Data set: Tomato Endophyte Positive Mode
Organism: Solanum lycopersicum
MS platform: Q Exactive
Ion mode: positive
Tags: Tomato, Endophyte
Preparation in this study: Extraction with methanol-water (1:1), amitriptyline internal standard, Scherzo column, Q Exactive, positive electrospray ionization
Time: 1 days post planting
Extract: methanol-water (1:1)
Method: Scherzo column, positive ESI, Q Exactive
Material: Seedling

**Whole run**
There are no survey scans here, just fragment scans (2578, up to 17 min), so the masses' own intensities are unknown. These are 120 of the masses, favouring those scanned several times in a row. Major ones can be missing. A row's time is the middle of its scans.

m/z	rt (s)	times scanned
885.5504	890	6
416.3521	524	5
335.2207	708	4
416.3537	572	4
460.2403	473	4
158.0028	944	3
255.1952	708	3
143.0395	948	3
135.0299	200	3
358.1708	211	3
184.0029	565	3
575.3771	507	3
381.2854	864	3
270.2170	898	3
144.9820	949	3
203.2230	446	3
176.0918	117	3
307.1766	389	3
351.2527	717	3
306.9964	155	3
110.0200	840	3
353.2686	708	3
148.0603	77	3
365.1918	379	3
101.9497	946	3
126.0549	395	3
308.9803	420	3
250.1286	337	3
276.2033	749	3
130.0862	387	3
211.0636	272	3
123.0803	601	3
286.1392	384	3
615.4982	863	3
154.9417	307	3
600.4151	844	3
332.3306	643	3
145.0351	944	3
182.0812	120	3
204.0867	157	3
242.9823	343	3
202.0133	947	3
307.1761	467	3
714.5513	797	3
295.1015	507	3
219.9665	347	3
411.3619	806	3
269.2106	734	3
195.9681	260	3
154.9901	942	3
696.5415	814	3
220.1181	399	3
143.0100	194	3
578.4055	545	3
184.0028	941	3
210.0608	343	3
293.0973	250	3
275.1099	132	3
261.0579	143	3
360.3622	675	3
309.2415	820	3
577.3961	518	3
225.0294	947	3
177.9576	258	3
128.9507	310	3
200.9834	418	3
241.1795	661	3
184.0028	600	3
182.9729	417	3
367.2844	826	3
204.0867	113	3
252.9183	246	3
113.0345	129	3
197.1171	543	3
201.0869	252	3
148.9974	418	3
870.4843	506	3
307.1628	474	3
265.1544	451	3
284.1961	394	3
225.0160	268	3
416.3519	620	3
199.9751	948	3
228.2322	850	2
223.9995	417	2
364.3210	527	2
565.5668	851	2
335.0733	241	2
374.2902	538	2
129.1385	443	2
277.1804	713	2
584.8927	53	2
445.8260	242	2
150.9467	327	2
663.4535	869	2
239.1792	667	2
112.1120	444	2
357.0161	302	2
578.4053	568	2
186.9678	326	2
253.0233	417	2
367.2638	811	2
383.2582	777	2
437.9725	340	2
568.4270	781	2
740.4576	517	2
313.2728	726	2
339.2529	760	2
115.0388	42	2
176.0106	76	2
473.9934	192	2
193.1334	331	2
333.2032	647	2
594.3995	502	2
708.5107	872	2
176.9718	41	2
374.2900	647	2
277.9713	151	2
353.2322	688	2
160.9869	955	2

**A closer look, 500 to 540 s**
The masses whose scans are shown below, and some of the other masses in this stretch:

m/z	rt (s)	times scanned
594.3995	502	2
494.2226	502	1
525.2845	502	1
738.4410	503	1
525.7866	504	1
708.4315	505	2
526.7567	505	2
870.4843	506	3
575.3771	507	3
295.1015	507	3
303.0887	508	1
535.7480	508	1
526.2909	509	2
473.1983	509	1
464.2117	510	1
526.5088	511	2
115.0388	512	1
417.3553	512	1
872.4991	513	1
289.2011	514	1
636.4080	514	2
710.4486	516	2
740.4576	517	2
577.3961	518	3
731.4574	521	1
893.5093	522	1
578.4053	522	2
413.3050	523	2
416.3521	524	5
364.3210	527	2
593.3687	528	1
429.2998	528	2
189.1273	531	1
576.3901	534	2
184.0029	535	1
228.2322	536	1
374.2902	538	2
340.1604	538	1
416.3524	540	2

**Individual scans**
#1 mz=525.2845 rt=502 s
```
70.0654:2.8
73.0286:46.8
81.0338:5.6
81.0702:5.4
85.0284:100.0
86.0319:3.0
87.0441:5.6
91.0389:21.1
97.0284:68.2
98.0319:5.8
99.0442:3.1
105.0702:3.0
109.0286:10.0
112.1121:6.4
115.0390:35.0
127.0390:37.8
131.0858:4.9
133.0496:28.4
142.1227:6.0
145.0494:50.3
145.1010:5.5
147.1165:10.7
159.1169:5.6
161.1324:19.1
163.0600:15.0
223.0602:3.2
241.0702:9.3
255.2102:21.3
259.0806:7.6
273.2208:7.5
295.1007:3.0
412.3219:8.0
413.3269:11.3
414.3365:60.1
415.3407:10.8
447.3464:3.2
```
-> Tentatively undecaethylene glycol, OCCOCCOCCOCCOCCOCCOCCOCCOCCOCCOCCO (C22H46O12, [M+Na]+). This ion alone may not settle the call.
Fragment ions: 73.0286: C3H5O2+; 81.0338: C5H5O+; 81.0702: C6H9+; 85.0284: C4H5O2+; 87.0441: C4H7O2+; 91.0389: C3H7O3+; 97.0284: C5H5O2+; 109.0286: C6H5O2+; 115.0390: C5H7O3+; 127.0390: C6H7O3+; 131.0858: C10H11+; 133.0496: C5H9O4+; 145.0494: C6H9O4+; 145.1010: C11H13+; 147.1165: C11H15+; 159.1169: C12H15+; 161.1324: C12H17+; 163.0600: C6H11O5+; 241.0702: C11H13O6+; 255.2102: C19H27+; 259.0806: C11H15O7+; 273.2208: C19H29O+

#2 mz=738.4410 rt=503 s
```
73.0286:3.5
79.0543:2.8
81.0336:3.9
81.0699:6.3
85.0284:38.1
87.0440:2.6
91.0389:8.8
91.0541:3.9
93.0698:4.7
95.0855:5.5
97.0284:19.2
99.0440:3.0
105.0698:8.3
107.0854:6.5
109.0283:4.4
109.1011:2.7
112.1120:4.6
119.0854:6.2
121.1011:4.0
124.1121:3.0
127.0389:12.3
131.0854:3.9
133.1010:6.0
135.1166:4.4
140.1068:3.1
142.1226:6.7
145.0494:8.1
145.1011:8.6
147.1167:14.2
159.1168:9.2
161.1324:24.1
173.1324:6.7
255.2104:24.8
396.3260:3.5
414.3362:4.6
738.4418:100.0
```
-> C39H64NO12+; most likely C39H63NO12 as [M+H]+. No structure assigned.
Fragment ions: 73.0286: C3H5O2+; 79.0543: C6H7+; 81.0336: C5H5O+; 81.0699: C6H9+; 85.0284: C4H5O2+; 87.0440: C4H7O2+; 91.0389: C3H7O3+; 91.0541: C7H7+; 93.0698: C7H9+; 95.0855: C7H11+; 97.0284: C5H5O2+; 99.0440: C5H7O2+; 105.0698: C8H9+; 107.0854: C8H11+; 109.0283: C6H5O2+; 109.1011: C8H13+; 112.1120: C7H14N+; 119.0854: C9H11+; 121.1011: C9H13+; 124.1121: C8H14N+; 127.0389: C6H7O3+; 131.0854: C10H11+; 133.1010: C10H13+; 135.1166: C10H15+; 140.1068: C8H14NO+; 142.1226: C8H16NO+; 145.0494: C6H9O4+; 145.1011: C11H13+; 147.1167: C11H15+; 159.1168: C12H15+; 161.1324: C12H17+; 173.1324: C13H17+; 255.2104: C19H27+; 396.3260: C27H42NO+; 414.3362: C27H44NO2+; 738.4418: C39H64NO12+ (precursor)

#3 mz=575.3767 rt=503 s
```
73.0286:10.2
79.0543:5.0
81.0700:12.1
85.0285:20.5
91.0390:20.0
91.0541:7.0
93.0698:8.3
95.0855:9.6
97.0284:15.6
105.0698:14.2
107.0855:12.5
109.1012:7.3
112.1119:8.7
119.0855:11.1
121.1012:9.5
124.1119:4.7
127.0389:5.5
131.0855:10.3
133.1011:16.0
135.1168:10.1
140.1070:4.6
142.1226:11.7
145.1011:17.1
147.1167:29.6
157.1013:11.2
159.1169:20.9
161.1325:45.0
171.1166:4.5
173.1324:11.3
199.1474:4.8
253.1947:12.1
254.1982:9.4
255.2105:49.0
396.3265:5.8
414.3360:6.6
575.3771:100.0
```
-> Ion formula probably C33H52NO7+. The selected precursor is its M+1 isotope peak.

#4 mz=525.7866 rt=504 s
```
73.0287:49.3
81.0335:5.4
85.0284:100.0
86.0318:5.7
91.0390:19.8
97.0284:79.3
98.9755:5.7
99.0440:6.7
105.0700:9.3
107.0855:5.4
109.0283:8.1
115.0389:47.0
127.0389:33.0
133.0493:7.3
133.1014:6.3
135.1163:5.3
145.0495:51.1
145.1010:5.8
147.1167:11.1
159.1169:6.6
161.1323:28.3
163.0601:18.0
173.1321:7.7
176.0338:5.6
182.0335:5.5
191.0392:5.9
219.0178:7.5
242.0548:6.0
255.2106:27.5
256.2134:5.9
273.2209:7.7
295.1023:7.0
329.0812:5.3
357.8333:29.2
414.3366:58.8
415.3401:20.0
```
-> Small ions: 173.1321 C13H17+, 161.1323 C12H17+, 159.1169 C12H15+, 147.1167 C11H15+, 145.1010 C11H13+, 135.1163 C10H15+, 133.1014 C10H13+, 127.0389 C6H7O3+, 115.0389 C5H7O3+, 107.0855 C8H11+, 105.0700 C8H9+, 99.0440 C5H7O2+, 97.0284 C5H5O2+, 91.0390 C3H7O3+, 85.0284 C4H5O2+, 81.0335 C5H5O+, 73.0287 C3H5O2+.

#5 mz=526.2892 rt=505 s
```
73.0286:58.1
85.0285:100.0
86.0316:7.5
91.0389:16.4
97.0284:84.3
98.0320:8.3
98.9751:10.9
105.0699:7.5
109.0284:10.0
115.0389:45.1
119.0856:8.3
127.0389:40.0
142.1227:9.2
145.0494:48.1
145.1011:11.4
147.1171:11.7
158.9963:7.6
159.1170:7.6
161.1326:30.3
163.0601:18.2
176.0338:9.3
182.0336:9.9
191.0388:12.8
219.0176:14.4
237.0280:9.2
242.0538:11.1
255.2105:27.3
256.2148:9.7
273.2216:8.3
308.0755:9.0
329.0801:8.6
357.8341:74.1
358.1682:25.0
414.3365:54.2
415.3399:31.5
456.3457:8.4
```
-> Small ions: 161.1326 C12H17+, 159.1170 C12H15+, 147.1171 C11H15+, 145.1011 C11H13+, 142.1227 C8H16NO+, 127.0389 C6H7O3+, 119.0856 C9H11+, 115.0389 C5H7O3+, 109.0284 C6H5O2+, 105.0699 C8H9+, 97.0284 C5H5O2+, 91.0389 C3H7O3+, 85.0285 C4H5O2+, 73.0286 C3H5O2+.

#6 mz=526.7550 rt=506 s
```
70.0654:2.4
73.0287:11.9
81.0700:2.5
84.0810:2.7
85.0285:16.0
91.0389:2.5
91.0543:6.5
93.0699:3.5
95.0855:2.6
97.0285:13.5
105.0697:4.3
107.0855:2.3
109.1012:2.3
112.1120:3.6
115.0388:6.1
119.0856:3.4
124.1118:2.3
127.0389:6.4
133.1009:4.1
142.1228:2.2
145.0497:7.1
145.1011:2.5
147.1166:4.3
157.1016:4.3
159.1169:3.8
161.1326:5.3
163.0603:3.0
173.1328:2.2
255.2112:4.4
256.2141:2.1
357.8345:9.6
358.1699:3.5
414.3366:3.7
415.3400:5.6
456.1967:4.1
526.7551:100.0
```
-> Small ions: 173.1328 C13H17+, 161.1326 C12H17+, 159.1169 C12H15+, 157.1016 C12H13+, 147.1166 C11H15+, 145.1011 C11H13+, 142.1228 C8H16NO+, 133.1009 C10H13+, 127.0389 C6H7O3+, 124.1118 C8H14N+, 119.0856 C9H11+, 115.0388 C5H7O3+, 112.1120 C7H14N+, 109.1012 C8H13+, 107.0855 C8H11+, 105.0697 C8H9+, 97.0285 C5H5O2+, 95.0855 C7H11+, 93.0699 C7H9+, 91.0543 C7H7+, 91.0389 C3H7O3+, 85.0285 C4H5O2+, 84.0810 C5H10N+, 81.0700 C6H9+, 73.0287 C3H5O2+, 70.0654 C4H8N+.

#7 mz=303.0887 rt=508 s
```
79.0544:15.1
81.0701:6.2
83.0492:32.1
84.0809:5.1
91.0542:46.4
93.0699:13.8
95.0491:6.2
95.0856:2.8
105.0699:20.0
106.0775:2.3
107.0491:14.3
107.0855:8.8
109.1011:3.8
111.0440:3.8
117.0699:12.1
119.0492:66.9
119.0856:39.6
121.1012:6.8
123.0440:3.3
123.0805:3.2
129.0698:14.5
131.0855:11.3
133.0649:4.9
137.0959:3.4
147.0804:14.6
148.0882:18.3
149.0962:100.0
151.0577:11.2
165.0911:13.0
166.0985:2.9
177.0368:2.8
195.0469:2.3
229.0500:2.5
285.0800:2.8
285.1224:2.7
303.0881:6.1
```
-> Tentative formulas, best first: C13H19O6S+, score 0.79; C16H16ClN2O2+, score 0.18. The first would be C13H18O6S as [M+H]+. Under C13H19O6S+: assigned ions: 165.0911 C10H13O2+, 151.0577 C9H11S+, 149.0962 C10H13O+, 147.0804 C10H11O+, 133.0649 C9H9O+, 131.0855 C10H11+, 129.0698 C10H9+, 121.1012 C9H13+, 119.0856 C9H11+, 119.0492 C8H7O+, 117.0699 C9H9+, 107.0855 C8H11+, 107.0491 C7H7O+, 105.0699 C8H9+, 95.0491 C6H7O+, 93.0699 C7H9+, 91.0542 C7H7+, 83.0492 C5H7O+, 81.0701 C6H9+, 79.0544 C6H7+.

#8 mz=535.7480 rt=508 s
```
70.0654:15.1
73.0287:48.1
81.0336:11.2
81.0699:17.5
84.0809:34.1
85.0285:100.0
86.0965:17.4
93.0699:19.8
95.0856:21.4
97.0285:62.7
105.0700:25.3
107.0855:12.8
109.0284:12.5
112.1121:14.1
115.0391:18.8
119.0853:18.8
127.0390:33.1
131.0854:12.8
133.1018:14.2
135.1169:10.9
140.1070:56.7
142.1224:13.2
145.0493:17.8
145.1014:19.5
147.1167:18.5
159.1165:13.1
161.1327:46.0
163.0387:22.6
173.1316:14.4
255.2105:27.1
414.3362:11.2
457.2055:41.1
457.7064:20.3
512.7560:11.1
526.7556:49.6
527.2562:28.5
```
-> Small ions: 173.1316 C13H17+, 161.1327 C12H17+, 159.1165 C12H15+, 147.1167 C11H15+, 145.1014 C11H13+, 140.1070 C8H14NO+, 135.1169 C10H15+, 133.1018 C10H13+, 131.0854 C10H11+, 127.0390 C6H7O3+, 119.0853 C9H11+, 115.0391 C5H7O3+, 112.1121 C7H14N+, 109.0284 C6H5O2+, 107.0855 C8H11+, 105.0700 C8H9+, 97.0285 C5H5O2+, 95.0856 C7H11+, 93.0699 C7H9+, 86.0965 C5H12N+, 85.0285 C4H5O2+, 84.0809 C5H10N+, 81.0699 C6H9+, 81.0336 C5H5O+, 73.0287 C3H5O2+, 70.0654 C4H8N+.

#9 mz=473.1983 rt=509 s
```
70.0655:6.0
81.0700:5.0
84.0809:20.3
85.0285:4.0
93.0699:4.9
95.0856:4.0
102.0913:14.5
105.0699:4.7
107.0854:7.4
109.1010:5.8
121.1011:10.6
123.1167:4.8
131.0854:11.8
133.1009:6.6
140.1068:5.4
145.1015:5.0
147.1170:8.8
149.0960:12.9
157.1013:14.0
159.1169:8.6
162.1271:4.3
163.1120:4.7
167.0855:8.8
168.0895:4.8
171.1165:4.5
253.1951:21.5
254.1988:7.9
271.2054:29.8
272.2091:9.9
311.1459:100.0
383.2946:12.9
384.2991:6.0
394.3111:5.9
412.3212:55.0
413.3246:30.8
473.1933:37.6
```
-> Neutral losses: C6H10O5 to 311.1459. Small ions: 159.1169 C12H15+, 157.1013 C12H13+, 149.0960 C10H13O+, 147.1170 C11H15+, 133.1009 C10H13+, 131.0854 C10H11+, 121.1011 C9H13+, 109.1010 C8H13+, 107.0854 C8H11+, 102.0913 C5H12NO+, 84.0809 C5H10N+, 70.0655 C4H8N+.

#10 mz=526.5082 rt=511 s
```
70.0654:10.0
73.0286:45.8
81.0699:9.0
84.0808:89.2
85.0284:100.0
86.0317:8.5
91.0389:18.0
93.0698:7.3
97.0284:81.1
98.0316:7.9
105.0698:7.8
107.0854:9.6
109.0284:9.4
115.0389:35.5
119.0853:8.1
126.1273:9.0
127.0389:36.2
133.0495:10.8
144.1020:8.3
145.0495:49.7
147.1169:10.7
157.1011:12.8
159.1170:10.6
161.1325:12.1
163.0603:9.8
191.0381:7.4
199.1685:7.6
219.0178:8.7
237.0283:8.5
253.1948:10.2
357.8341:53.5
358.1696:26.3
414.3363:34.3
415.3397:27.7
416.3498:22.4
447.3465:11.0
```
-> Small ions: 161.1325 C12H17+, 159.1170 C12H15+, 157.1011 C12H13+, 147.1169 C11H15+, 144.1020 C7H14NO2+, 127.0389 C6H7O3+, 126.1273 C8H16N+, 119.0853 C9H11+, 115.0389 C5H7O3+, 109.0284 C6H5O2+, 107.0854 C8H11+, 105.0698 C8H9+, 97.0284 C5H5O2+, 93.0698 C7H9+, 91.0389 C3H7O3+, 85.0284 C4H5O2+, 84.0808 C5H10N+, 81.0699 C6H9+, 73.0286 C3H5O2+, 70.0654 C4H8N+.

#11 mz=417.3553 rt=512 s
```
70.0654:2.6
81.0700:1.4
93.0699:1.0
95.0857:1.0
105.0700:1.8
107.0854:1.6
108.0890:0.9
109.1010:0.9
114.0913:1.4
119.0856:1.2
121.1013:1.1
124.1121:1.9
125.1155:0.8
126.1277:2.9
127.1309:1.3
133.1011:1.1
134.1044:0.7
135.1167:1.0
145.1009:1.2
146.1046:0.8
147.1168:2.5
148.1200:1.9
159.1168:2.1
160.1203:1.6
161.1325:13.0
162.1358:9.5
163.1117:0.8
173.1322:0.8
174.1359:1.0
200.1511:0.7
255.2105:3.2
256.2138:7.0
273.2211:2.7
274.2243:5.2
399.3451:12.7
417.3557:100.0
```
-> Ion formula C27H46NO2+; adduct and structure open. The selected precursor is its M+1 isotope peak.

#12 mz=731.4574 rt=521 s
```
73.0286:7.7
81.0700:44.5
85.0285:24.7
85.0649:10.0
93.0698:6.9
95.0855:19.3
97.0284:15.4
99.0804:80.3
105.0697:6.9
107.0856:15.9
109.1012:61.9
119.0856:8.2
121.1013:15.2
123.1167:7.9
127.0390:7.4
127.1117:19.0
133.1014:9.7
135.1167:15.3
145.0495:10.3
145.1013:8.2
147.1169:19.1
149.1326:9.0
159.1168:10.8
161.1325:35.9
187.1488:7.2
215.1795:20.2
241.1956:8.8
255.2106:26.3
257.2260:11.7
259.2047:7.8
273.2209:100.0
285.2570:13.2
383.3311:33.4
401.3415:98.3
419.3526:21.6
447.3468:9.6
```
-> C38H67O13+; most likely C38H66O13 as [M+H]+. No structure assigned. Class: Steroids and steroid derivatives.
Fragment ions: 73.0286: C3H5O2+; 81.0700: C6H9+; 85.0285: C4H5O2+; 85.0649: C5H9O+; 93.0698: C7H9+; 95.0855: C7H11+; 97.0284: C5H5O2+; 99.0804: C6H11O+; 105.0697: C8H9+; 107.0856: C8H11+; 109.1012: C8H13+; 119.0856: C9H11+; 121.1013: C9H13+; 123.1167: C9H15+; 127.0390: C6H7O3+; 127.1117: C8H15O+; 133.1014: C10H13+; 135.1167: C10H15+; 145.0495: C6H9O4+; 145.1013: C11H13+; 147.1169: C11H15+; 149.1326: C11H17+; 159.1168: C12H15+; 161.1325: C12H17+; 187.1488: C14H19+; 215.1795: C16H23+; 241.1956: C18H25+; 255.2106: C19H27+; 257.2260: C19H29+; 259.2047: C18H27O+; 273.2209: C19H29O+; 285.2570: C21H33+; 383.3311: C27H43O+; 401.3415: C27H45O2+; 419.3526: C27H47O3+; 447.3468: C28H47O4+

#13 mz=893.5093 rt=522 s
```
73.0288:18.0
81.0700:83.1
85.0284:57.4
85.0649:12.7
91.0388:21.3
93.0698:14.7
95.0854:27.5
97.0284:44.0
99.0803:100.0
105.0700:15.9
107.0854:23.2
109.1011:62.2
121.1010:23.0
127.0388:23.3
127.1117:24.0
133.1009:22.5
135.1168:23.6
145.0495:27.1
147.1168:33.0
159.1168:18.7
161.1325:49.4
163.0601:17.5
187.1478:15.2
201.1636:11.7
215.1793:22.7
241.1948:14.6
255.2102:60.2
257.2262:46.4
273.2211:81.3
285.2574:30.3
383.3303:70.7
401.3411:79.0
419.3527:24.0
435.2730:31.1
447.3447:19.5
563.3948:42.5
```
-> C44H77O18+; most likely C44H76O18 as [M+H]+. No structure assigned.
Fragment ions: 73.0288: C3H5O2+; 81.0700: C6H9+; 85.0284: C4H5O2+; 85.0649: C5H9O+; 91.0388: C3H7O3+; 93.0698: C7H9+; 95.0854: C7H11+; 97.0284: C5H5O2+; 99.0803: C6H11O+; 105.0700: C8H9+; 107.0854: C8H11+; 109.1011: C8H13+; 121.1010: C9H13+; 127.0388: C6H7O3+; 127.1117: C8H15O+; 133.1009: C10H13+; 135.1168: C10H15+; 145.0495: C6H9O4+; 147.1168: C11H15+; 159.1168: C12H15+; 161.1325: C12H17+; 163.0601: C6H11O5+; 187.1478: C14H19+; 201.1636: C15H21+; 215.1793: C16H23+; 241.1948: C18H25+; 255.2102: C19H27+; 257.2262: C19H29+; 273.2211: C19H29O+; 285.2574: C21H33+; 383.3303: C27H43O+; 401.3411: C27H45O2+; 419.3527: C27H47O3+; 435.2730: C25H39O6+; 447.3447: C28H47O4+; 563.3948: C33H55O7+

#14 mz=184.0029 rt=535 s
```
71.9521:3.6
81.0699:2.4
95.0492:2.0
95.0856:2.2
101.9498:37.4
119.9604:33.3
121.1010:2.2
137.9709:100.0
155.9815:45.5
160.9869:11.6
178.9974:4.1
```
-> Likely inorganic or metal-containing ion.

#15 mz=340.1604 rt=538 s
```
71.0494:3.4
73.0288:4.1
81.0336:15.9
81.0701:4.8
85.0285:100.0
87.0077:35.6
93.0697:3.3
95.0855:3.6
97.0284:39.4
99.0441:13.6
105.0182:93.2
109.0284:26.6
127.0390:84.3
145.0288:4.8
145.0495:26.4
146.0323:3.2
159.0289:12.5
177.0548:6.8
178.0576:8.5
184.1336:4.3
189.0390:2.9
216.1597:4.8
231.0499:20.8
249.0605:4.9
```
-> C13H26NO9+; most likely C13H22O9 as [M+NH4]+. No structure assigned.
Structure candidates for C13H22O9 [M+NH4]+, most likely first: 0.11 CCCCOC1OC(COC(=O)CC(=O)O)C(O)C(O)C1O (in silico); 0.03 CC(C)COC1OC(COC(=O)CC(=O)O)C(O)C(O)C1O (in silico); 0.86 other
Fragment ions: 73.0288: C3H5O2+; 81.0336: C5H5O+; 81.0701: C6H9+; 85.0285: C4H5O2+; 87.0077: C3H3O3+; 97.0284: C5H5O2+; 99.0441: C5H7O2+; 105.0182: C3H5O4+; 109.0284: C6H5O2+; 127.0390: C6H7O3+; 145.0288: C9H5O2+; 145.0495: C6H9O4+; 159.0289: C6H7O5+; 177.0548: C10H9O3+; 184.1336: C10H18NO2+; 216.1597: C11H22NO3+

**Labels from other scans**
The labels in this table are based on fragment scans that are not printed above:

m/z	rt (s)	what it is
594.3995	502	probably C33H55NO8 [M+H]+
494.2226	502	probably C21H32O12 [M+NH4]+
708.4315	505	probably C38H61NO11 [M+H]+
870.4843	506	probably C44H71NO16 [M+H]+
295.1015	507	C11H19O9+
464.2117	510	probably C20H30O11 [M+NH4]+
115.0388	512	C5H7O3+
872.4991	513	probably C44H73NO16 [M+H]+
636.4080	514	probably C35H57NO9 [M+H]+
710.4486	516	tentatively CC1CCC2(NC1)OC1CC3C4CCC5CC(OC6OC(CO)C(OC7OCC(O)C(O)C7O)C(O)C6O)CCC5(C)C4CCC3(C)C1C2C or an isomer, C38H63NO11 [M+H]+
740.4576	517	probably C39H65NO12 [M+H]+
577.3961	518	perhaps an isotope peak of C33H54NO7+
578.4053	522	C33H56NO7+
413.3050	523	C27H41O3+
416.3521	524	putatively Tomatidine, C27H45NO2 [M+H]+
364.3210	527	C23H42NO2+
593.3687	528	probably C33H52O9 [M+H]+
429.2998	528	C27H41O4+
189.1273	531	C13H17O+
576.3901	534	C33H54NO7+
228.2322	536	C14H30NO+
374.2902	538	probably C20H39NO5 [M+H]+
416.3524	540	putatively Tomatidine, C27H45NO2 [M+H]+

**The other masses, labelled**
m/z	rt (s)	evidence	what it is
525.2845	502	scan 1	tentatively undecaethylene glycol, C22H46O12 [M+Na]+, usually a lab contaminant
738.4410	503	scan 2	probably C39H63NO12 [M+H]+
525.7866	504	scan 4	no label
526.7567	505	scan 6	no label
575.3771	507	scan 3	perhaps an isotope peak of C33H52NO7+
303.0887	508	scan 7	no label
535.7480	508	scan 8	no label
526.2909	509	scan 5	no label
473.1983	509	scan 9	no label
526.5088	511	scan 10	no label
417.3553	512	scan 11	perhaps an isotope peak of C27H46NO2+
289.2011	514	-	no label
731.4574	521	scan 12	probably C38H66O13 [M+H]+
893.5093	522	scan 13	probably C44H76O18 [M+H]+
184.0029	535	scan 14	probably an inorganic or metal-containing ion
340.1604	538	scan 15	probably C13H22O9 [M+NH4]+